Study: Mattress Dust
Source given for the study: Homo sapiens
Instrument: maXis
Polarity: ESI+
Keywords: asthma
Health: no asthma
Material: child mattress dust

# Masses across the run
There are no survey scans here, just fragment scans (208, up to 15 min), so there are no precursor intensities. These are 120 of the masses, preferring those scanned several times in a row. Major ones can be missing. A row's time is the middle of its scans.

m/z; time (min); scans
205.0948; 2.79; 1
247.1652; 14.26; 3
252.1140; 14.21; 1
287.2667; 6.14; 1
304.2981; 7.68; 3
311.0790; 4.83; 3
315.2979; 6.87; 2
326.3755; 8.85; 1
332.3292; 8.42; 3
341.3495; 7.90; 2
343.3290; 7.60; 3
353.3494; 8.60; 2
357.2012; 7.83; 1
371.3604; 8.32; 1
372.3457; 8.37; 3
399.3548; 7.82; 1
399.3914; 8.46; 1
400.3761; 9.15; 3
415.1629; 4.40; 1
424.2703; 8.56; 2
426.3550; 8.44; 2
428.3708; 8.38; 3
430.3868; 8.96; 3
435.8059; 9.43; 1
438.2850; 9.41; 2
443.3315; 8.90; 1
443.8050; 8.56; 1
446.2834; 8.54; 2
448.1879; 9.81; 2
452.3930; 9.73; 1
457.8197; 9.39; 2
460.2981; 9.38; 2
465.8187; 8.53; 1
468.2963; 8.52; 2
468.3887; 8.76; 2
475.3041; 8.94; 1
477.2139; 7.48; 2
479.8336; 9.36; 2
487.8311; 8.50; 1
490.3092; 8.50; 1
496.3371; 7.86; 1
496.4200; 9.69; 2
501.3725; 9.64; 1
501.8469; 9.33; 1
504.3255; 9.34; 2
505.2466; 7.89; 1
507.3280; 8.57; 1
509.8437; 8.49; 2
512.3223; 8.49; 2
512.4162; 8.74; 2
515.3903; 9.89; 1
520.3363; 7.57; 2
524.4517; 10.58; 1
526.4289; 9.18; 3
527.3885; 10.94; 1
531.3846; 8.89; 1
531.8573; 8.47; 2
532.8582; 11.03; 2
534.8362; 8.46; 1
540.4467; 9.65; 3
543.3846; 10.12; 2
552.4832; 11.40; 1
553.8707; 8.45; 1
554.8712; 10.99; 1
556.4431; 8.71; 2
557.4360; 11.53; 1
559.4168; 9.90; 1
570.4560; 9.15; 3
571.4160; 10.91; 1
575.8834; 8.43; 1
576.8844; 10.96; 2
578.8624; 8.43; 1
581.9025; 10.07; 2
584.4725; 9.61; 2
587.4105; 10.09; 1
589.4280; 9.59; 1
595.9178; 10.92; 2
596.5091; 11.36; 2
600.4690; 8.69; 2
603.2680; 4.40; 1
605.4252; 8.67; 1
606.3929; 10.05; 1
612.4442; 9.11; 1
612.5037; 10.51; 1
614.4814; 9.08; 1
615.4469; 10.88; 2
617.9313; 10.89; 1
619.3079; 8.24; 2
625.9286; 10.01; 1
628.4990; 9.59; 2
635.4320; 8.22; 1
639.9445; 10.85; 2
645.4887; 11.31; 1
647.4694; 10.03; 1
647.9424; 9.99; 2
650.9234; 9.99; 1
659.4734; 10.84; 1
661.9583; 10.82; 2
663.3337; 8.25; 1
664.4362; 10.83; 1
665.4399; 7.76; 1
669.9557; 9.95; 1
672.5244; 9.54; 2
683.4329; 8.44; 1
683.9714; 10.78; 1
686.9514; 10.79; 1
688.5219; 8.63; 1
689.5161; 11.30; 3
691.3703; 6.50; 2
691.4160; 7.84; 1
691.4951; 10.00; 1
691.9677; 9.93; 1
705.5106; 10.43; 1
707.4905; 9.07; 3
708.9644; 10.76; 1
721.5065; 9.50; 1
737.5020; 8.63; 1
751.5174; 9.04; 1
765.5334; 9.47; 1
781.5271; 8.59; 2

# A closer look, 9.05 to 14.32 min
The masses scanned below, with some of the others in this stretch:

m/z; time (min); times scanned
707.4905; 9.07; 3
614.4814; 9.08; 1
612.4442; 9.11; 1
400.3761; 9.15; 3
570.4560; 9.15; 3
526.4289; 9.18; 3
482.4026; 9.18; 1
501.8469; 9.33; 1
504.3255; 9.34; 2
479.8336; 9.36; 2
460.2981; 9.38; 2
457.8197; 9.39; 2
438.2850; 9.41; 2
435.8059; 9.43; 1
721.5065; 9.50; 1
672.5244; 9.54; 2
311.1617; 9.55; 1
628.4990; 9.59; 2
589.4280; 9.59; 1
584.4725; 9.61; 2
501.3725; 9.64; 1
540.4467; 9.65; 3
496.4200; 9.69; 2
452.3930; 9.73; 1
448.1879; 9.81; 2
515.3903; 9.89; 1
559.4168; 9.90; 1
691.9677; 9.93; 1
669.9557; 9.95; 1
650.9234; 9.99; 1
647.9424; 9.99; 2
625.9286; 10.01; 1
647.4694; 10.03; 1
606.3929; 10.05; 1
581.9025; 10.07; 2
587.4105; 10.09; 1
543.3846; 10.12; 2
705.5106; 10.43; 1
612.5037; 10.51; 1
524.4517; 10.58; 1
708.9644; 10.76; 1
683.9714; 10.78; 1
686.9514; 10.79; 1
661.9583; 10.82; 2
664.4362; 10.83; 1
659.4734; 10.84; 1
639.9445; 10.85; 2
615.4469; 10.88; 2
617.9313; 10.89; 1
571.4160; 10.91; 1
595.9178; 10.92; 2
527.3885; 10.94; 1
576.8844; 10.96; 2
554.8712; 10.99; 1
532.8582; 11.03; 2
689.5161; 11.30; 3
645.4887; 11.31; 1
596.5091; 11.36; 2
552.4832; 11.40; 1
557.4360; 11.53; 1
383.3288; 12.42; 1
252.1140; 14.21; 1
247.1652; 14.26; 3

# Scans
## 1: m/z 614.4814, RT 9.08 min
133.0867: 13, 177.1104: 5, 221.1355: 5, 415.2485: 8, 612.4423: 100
Best ion formula, uncertain: C31H68NO10+. This scan alone may not settle the call. Some main peaks are unassigned, so the spectrum may be mixed.

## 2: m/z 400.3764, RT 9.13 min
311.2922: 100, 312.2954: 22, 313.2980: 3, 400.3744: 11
[M]+ of C24H50NO3; a weak lead is 2-hydroxyethyl-dimethyl-(2-octadecanoyloxyethyl)azanium, CCCCCCCCCCCCCCCCCC(=O)OCC[N+](C)(C)CCO or something close to it.
Annotated peaks: 311.2922 = C20H39O2+ loss of C4H11NO | 400.3744 = C24H50NO3+ precursor

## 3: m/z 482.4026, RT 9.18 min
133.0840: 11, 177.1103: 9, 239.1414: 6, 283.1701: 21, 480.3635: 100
Likely formula C25H52O7 ([M+NH4]+, ion C25H56NO7+). Some main peaks are unassigned, so the spectrum may be mixed.

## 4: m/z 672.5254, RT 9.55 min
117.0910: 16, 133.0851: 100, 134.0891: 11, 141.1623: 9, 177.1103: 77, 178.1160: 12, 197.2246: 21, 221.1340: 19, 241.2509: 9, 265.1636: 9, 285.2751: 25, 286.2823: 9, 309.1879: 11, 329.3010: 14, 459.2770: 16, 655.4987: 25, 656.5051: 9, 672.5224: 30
[M+NH4]+ of C34H70O11; a weak lead is CCCCCCCCCCCCCCOCCOCCOCCOCCOCCOCCOCCOCCOCCOCCO or something close to it. Class: Organooxygen compounds.
Annotated peaks: 117.0910 = C6H13O2+ | 141.1623 = C10H21+ | 197.2246 = C14H29+ | 221.1340 = C17H17+ | 241.2509 = C16H33O+ | 265.1636 = C12H25O6+ | 329.3010 = C20H41O3+ | 459.2770 = C20H43O11+ | 655.4987 = C34H71O11+ loss of NH3 | 672.5224 = C34H74NO11+ precursor

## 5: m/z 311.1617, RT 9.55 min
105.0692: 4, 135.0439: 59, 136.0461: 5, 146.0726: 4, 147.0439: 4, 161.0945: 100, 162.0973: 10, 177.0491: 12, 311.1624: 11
Likely Avobenzone, COc1ccc(C(=O)CC(=O)c2ccc(C(C)(C)C)cc2)cc1 (C20H22O3, [M+H]+). Class: Linear 1,3-diarylpropanoids.
Annotated peaks: 105.0692 = C8H9+ | 135.0439 = C8H7O2+ methylenedioxybenzyl or methoxybenzoyl | 161.0945 = C11H13O+ | 311.1624 = C20H23O3+ precursor
Chance of each structure for C20H22O3 [M+H]+: Avobenzone, COc1ccc(C(=O)CC(=O)c2ccc(C(C)(C)C)cc2)cc1: 0.86 | not listed: 0.14

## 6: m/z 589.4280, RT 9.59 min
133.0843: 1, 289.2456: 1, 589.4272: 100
Best ion formula, uncertain: C32H61O9+. This scan alone may not settle the call.
Chance of each structure for C32H60O9 [M+H]+: C=C(C)C(=O)OCCOCCOCCOCCOCCOCCOC(=O)CCCCCCCCCCCCCCC: 0.16 | not listed: 0.84

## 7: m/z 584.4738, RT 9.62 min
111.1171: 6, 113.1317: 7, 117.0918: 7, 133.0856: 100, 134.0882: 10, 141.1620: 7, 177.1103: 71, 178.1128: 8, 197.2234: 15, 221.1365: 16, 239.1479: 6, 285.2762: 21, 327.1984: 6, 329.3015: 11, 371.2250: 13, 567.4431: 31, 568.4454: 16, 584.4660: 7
[M+NH4]+ of C30H62O9; a weak lead is CCCCCCCCCCCCCCOCCOCCOCCOCCOCCOCCOCCOCCO or something close to it. Class: Organooxygen compounds.
Annotated peaks: 111.1171 = C8H15+ | 113.1317 = C8H17+ | 117.0918 = C6H13O2+ | 141.1620 = C10H21+ | 221.1365 = C10H21O5+ | 239.1479 = C10H23O6+ | 285.2762 = C18H37O2+ | 327.1984 = C14H31O8+ | 371.2250 = C16H35O9+ | 567.4431 = C30H63O9+ loss of NH3 | 568.4454 = C29H62NO9+ loss of CH4 | 584.4660 = C30H66NO9+ precursor

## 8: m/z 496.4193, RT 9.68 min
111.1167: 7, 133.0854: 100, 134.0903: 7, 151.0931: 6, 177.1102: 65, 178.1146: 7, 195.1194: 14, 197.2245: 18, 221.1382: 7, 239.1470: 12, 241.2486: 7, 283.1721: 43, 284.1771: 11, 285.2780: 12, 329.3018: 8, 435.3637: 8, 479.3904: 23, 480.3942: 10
Likely formula C26H54O7 ([M+NH4]+, ion C26H58NO7+). Class: Organooxygen compounds. This scan alone may not settle the call.
Annotated peaks: 111.1167 = C8H15+ | 197.2245 = C14H29+ | 239.1470 = C10H23O6+ | 283.1721 = C12H27O7+ | 435.3637 = C24H51O6+ loss of C2H7NO | 479.3904 = C26H55O7+ loss of NH3
Chance of each structure for C26H54O7 [M+NH4]+: 3,6,9,12,15,18-Hexaoxadotriacontan-1-ol, CCCCCCCCCCCCCCOCCOCCOCCOCCOCCOCCO: 0.35 | CCCCCCCCCCCCC(C)OCCOCCOCCOCCOCCOCCO (in silico): 0.06 | not listed: 0.59

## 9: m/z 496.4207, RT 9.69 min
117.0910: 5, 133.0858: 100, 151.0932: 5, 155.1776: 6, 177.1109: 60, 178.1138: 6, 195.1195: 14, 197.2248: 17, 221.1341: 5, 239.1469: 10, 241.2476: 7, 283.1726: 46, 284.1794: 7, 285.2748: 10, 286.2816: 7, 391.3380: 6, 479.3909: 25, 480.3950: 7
Likely formula C26H54O7 ([M+NH4]+, ion C26H58NO7+). Class: Organooxygen compounds. This scan alone may not settle the call.
Annotated peaks: 117.0910 = C6H13O2+ | 155.1776 = C11H23+ | 197.2248 = C14H29+ | 239.1469 = C10H23O6+ | 283.1726 = C12H27O7+ | 391.3380 = C22H47O5+ | 479.3909 = C26H55O7+ loss of NH3
Chance of each structure for C26H54O7 [M+NH4]+: 3,6,9,12,15,18-Hexaoxadotriacontan-1-ol, CCCCCCCCCCCCCCOCCOCCOCCOCCOCCOCCO: 0.35 | CCCCCCCCCCCCC(C)OCCOCCOCCOCCOCCOCCO (in silico): 0.06 | not listed: 0.59

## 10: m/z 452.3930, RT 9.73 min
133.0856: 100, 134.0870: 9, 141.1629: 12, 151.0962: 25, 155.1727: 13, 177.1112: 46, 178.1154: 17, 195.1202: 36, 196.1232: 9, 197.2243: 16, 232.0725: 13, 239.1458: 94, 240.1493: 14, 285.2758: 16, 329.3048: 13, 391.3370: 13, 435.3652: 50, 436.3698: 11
[M+NH4]+ of C24H50O6; a weak lead is CCCCCCCCCCCCCCOCCOCCOCCOCCOCCO or something close to it. Class: Organooxygen compounds.
Annotated peaks: 141.1629 = C10H21+ | 151.0962 = C6H15O4+ | 197.2243 = C14H29+ | 391.3370 = C22H47O5+ loss of C2H7NO | 435.3652 = C24H51O6+ loss of NH3

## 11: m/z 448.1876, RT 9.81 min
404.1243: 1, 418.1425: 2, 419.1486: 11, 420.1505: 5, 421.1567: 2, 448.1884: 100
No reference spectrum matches. Tentative formulas, best first: C16H34NO11S+ 0.10.

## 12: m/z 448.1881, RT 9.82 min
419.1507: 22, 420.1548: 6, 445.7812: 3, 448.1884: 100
Tentatively CCN(c1ccc(C)cc1)c1ccc2c(c1)Oc1ccc(C)cc1C21OC(=O)c2ccccc21 (C30H25NO3, [M+H]+).
Chance of each structure for C30H25NO3 [M+H]+: CCN(c1ccc(C)cc1)c1ccc2c(c1)Oc1ccc(C)cc1C21OC(=O)c2ccccc21: 0.69 | not listed: 0.31

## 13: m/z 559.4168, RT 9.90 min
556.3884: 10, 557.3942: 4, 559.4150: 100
Best ion formula, uncertain: C29H60NaO8+. This scan alone may not settle the call.

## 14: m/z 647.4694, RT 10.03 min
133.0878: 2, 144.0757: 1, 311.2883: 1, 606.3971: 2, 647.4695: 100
Best ion formula, uncertain: C33H68NaO10+. This scan alone may not settle the call.

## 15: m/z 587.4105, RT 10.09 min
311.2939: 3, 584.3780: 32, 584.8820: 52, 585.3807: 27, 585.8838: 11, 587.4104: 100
The ion is C30H60NaO9+. Another ion of the same compound would help confirm this. Some main peaks are unassigned, so the spectrum may be mixed.

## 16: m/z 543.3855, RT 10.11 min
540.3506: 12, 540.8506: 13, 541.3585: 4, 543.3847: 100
The ion is C28H56NaO8+. Another ion of the same compound would help confirm this.

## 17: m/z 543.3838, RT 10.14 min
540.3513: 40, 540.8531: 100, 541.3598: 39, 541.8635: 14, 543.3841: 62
The ion is C28H56NaO8+. Another ion of the same compound would help confirm this. Some main peaks are unassigned, so the spectrum may be mixed.

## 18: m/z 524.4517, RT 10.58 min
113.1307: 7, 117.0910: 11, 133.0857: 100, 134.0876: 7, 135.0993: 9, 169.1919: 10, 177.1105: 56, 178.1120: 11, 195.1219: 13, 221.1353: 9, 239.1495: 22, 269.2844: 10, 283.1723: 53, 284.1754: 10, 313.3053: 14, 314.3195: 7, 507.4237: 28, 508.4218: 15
[M+NH4]+ of C28H58O7; a weak lead is CCCCCCCCCCCCCCCCOCCOCCOCCOCCOCCOCCO or something close to it. Class: Organooxygen compounds.
Annotated peaks: 113.1307 = C8H17+ | 117.0910 = C6H13O2+ | 195.1219 = C8H19O5+ | 239.1495 = C10H23O6+ | 269.2844 = C18H37O+ | 507.4237 = C28H59O7+ loss of NH3 | 508.4218 = C27H58NO7+ loss of CH4
Chance of each structure for C28H58O7 [M+NH4]+: CCCCCCCCCCCCCCCCOCCOCCOCCOCCOCCOCCO: 0.41 | not listed: 0.59

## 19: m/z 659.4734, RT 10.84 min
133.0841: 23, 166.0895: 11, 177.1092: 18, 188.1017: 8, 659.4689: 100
Best ion formula, uncertain: C34H68NaO10+. This scan alone may not settle the call.

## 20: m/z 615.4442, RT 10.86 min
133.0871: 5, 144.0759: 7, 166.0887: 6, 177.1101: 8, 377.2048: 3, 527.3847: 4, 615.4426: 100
The ion is C32H64NaO9+. Another ion of the same compound would help confirm this.

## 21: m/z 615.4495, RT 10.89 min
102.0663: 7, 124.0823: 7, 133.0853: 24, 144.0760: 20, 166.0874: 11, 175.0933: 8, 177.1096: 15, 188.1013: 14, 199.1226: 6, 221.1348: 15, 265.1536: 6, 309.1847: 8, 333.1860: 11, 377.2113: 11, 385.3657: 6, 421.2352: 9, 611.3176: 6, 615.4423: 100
Best ion formula, uncertain: C32H64NaO9+. Another ion of the same compound would help confirm this.

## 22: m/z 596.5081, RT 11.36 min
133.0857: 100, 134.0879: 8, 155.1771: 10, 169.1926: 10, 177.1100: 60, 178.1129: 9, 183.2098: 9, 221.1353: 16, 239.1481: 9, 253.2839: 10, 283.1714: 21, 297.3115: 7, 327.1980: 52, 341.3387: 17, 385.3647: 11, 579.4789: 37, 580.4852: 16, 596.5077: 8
[M+NH4]+ of C32H66O8; a weak lead is CCCCCCCCCCCCCCCCCCOCCOCCOCCOCCOCCOCCOCCO or something close to it. Class: Organooxygen compounds.
Annotated peaks: 183.2098 = C13H27+ | 239.1481 = C10H23O6+ | 297.3115 = C20H41O+ | 579.4789 = C32H67O8+ loss of NH3 | 596.5077 = C32H70NO8+ precursor

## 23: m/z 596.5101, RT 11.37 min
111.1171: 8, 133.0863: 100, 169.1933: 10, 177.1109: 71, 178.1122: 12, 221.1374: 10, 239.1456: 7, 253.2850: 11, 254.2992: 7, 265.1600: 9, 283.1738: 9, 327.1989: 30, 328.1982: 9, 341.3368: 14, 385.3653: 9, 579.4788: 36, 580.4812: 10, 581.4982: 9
[M+NH4]+ of C32H66O8; a weak lead is CCCCCCCCCCCCCCCCCCOCCOCCOCCOCCOCCOCCOCCO or something close to it. Class: Organooxygen compounds.
Annotated peaks: 111.1171 = C8H15+ | 169.1933 = C12H25+ | 283.1738 = C12H27O7+ | 328.1982 = C13H30NO8+ | 579.4788 = C32H67O8+ loss of NH3

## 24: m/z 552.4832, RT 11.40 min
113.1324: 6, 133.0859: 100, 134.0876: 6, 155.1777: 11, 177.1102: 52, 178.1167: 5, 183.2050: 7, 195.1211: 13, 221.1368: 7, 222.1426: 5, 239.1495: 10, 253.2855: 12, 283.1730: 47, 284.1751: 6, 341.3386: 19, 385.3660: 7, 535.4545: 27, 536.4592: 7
[M+NH4]+ of C30H62O7; a weak lead is CCCCCCCCCCCCCCCCCCOCCOCCOCCOCCOCCOCCO or something close to it. Class: Organooxygen compounds.
Annotated peaks: 113.1324 = C8H17+ | 155.1777 = C11H23+ | 195.1211 = C8H19O5+ | 239.1495 = C10H23O6+ | 283.1730 = C12H27O7+ | 535.4545 = C30H63O7+ loss of NH3
Chance of each structure for C30H62O7 [M+NH4]+: CCCCCCCCCCCCCCCCCCOCCOCCOCCOCCOCCOCCO: 0.41 | not listed: 0.59

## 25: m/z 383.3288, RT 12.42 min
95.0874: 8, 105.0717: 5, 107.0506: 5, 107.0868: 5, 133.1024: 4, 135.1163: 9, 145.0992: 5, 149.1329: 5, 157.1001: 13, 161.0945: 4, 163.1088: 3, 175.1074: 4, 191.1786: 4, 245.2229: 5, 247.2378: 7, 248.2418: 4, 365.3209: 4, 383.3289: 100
Best ion formula, uncertain: C27H43O+.
Annotated peaks: 105.0717 = C8H9+ | 107.0506 = C7H7O+ | 107.0868 = C8H11+ | 135.1163 = C10H15+ | 145.0992 = C11H13+ | 149.1329 = C11H17+ | 157.1001 = C12H13+ | 161.0945 = C11H13O+ | 191.1786 = C14H23+ | 365.3209 = C27H41+ loss of H2O | 383.3289 = C27H43O+ precursor
Chance of each structure: CC(C)CCCC(C)C1CCC2C3=CC=C4CC(=O)CCC4(C)C3CCC21C as [M+H]+: 0.22 | 7alpha,25-dihydroxycholesterol, CC(CCCC(C)(C)O)C1CCC2C3C(O)C=C4CC(O)CCC4(C)C3CCC12C as [M+H-2H2O]+: 0.05 | alfacalcidol, C=C1C(=CC=C2CCCC3(C)C2CCC3C(C)CCCC(C)C)CC(O)CC1O as [M+H-H2O]+: 0.04 | not listed: 0.69

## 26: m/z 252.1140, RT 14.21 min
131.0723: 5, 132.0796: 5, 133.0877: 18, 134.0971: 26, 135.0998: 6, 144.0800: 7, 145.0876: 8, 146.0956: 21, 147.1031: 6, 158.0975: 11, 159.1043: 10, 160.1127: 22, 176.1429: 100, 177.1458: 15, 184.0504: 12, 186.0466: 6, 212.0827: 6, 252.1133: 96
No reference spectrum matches. Tentative formulas, best first: C14H19ClNO+ 0.29. Mass differences fit C5H8 to 184.0504.

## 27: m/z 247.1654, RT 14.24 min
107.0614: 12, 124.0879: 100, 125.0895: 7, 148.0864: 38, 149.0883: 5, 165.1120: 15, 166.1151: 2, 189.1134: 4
Best ion formula, uncertain: C12H19N6+.
Annotated peaks: 107.0614 = C6H7N2+ | 124.0879 = C6H10N3+ | 148.0864 = C8H10N3+ loss of C4H9N3 | 165.1120 = C8H13N4+ loss of C4H6N2 | 189.1134 = C10H13N4+ loss of C2H6N2

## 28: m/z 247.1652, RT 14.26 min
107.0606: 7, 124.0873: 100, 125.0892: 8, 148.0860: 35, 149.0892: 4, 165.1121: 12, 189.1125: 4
Best ion formula, uncertain: C12H19N6+.
Annotated peaks: 107.0606 = C6H7N2+ | 124.0873 = C6H10N3+ | 148.0860 = C8H10N3+ loss of C4H9N3 | 165.1121 = C8H13N4+ loss of C4H6N2

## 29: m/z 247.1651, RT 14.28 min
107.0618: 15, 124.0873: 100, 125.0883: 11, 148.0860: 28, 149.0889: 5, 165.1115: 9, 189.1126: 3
Best ion formula, uncertain: C12H19N6+.
Annotated peaks: 107.0618 = C6H7N2+ | 124.0873 = C6H10N3+ | 148.0860 = C8H10N3+ loss of C4H9N3 | 165.1115 = C8H13N4+ loss of C4H6N2

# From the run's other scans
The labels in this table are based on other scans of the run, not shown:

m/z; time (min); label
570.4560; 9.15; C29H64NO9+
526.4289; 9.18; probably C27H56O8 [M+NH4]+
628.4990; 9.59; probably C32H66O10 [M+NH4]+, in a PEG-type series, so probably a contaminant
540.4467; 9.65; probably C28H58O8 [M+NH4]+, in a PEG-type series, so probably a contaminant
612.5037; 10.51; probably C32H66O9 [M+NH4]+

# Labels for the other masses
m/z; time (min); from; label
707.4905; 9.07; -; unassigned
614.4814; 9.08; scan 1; tentatively C31H68NO10+ (the spectrum may be mixed)
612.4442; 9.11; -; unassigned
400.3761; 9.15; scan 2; tentatively 2-hydroxyethyl-dimethyl-(2-octadecanoyloxyethyl)azanium or an isomer, C24H50NO3 [M]+, usually a lab contaminant
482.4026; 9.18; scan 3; probably C25H52O7 [M+NH4]+ (the spectrum may be mixed)
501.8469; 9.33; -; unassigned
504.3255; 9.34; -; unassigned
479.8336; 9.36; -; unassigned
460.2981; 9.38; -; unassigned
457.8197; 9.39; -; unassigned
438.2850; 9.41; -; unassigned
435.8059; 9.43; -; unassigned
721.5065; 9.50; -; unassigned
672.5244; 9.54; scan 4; tentatively CCCCCCCCCCCCCCOCCOCCOCCOCCOCCOCCOCCOCCOCCOCCO or an isomer, C34H70O11 [M+NH4]+, usually a lab contaminant
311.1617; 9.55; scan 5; likely Avobenzone, C20H22O3 [M+H]+
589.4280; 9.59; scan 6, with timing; tentatively C32H61O9+, though it may just be [M+Na]+ of the molecule that gives 584.4725 (tentatively CCCCCCCCCCCCCCOCCOCCOCCOCCOCCOCCOCCOCCO or an isomer), usually a lab contaminant
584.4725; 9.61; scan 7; tentatively CCCCCCCCCCCCCCOCCOCCOCCOCCOCCOCCOCCOCCO or an isomer, C30H62O9 [M+NH4]+, usually a lab contaminant
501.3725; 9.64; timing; probably [M+Na]+ of the molecule that gives 496.4200 (C26H54O7), in a PEG-type series, so probably a contaminant
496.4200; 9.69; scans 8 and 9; probably C26H54O7 [M+NH4]+, in a PEG-type series, so probably a contaminant
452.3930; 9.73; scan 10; tentatively CCCCCCCCCCCCCCOCCOCCOCCOCCOCCO or an isomer, C24H50O6 [M+NH4]+, usually a lab contaminant
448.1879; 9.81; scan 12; tentatively CCN(c1ccc(C)cc1)c1ccc2c(c1)Oc1ccc(C)cc1C21OC(=O)c2ccccc21, C30H25NO3 [M+H]+
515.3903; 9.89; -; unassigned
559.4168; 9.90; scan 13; tentatively C29H60NaO8+
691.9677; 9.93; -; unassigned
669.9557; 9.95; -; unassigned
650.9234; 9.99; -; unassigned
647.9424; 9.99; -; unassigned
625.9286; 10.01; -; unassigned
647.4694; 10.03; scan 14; tentatively C33H68NaO10+
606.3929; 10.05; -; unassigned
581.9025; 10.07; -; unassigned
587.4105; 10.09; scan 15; probably C30H60NaO9+ (the spectrum may be mixed)
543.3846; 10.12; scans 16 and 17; probably C28H56NaO8+
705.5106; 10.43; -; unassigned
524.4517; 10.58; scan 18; tentatively CCCCCCCCCCCCCCCCOCCOCCOCCOCCOCCOCCO or an isomer, C28H58O7 [M+NH4]+, usually a lab contaminant
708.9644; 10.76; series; probably an ethoxylated polymer, in a series with steps of C2H4O
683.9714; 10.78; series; probably an ethoxylated polymer, in a series with steps of C2H4O
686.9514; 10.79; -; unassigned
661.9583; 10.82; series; probably an ethoxylated polymer, in a series with steps of C2H4O
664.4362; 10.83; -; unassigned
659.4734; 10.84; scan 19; tentatively C34H68NaO10+
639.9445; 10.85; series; probably an ethoxylated polymer, in a series with steps of C2H4O
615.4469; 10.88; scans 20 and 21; probably C32H64NaO9+
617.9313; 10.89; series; probably an ethoxylated polymer, in a series with steps of C2H4O
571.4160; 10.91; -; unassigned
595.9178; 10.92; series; probably an ethoxylated polymer, in a series with steps of C2H4O
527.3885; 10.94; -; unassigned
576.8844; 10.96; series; probably an ethoxylated polymer, in a series with steps of C2H4O
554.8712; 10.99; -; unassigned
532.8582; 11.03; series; probably an ethoxylated polymer, in a series with steps of C2H4O
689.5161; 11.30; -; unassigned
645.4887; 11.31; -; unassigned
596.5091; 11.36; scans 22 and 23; tentatively CCCCCCCCCCCCCCCCCCOCCOCCOCCOCCOCCOCCOCCO or an isomer, C32H66O8 [M+NH4]+, usually a lab contaminant
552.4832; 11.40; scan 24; tentatively CCCCCCCCCCCCCCCCCCOCCOCCOCCOCCOCCOCCO or an isomer, C30H62O7 [M+NH4]+, usually a lab contaminant
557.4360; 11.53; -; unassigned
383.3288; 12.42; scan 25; tentatively C27H43O+
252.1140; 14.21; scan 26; unassigned
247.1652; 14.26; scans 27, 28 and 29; tentatively C12H19N6+

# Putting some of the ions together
- At 9.69 min, 2 masses probably come from one molecule, C26H54O7, in a PEG-type series, so probably a contaminant: 496.4200 [M+NH4]+ and 501.3725 [M+Na]+.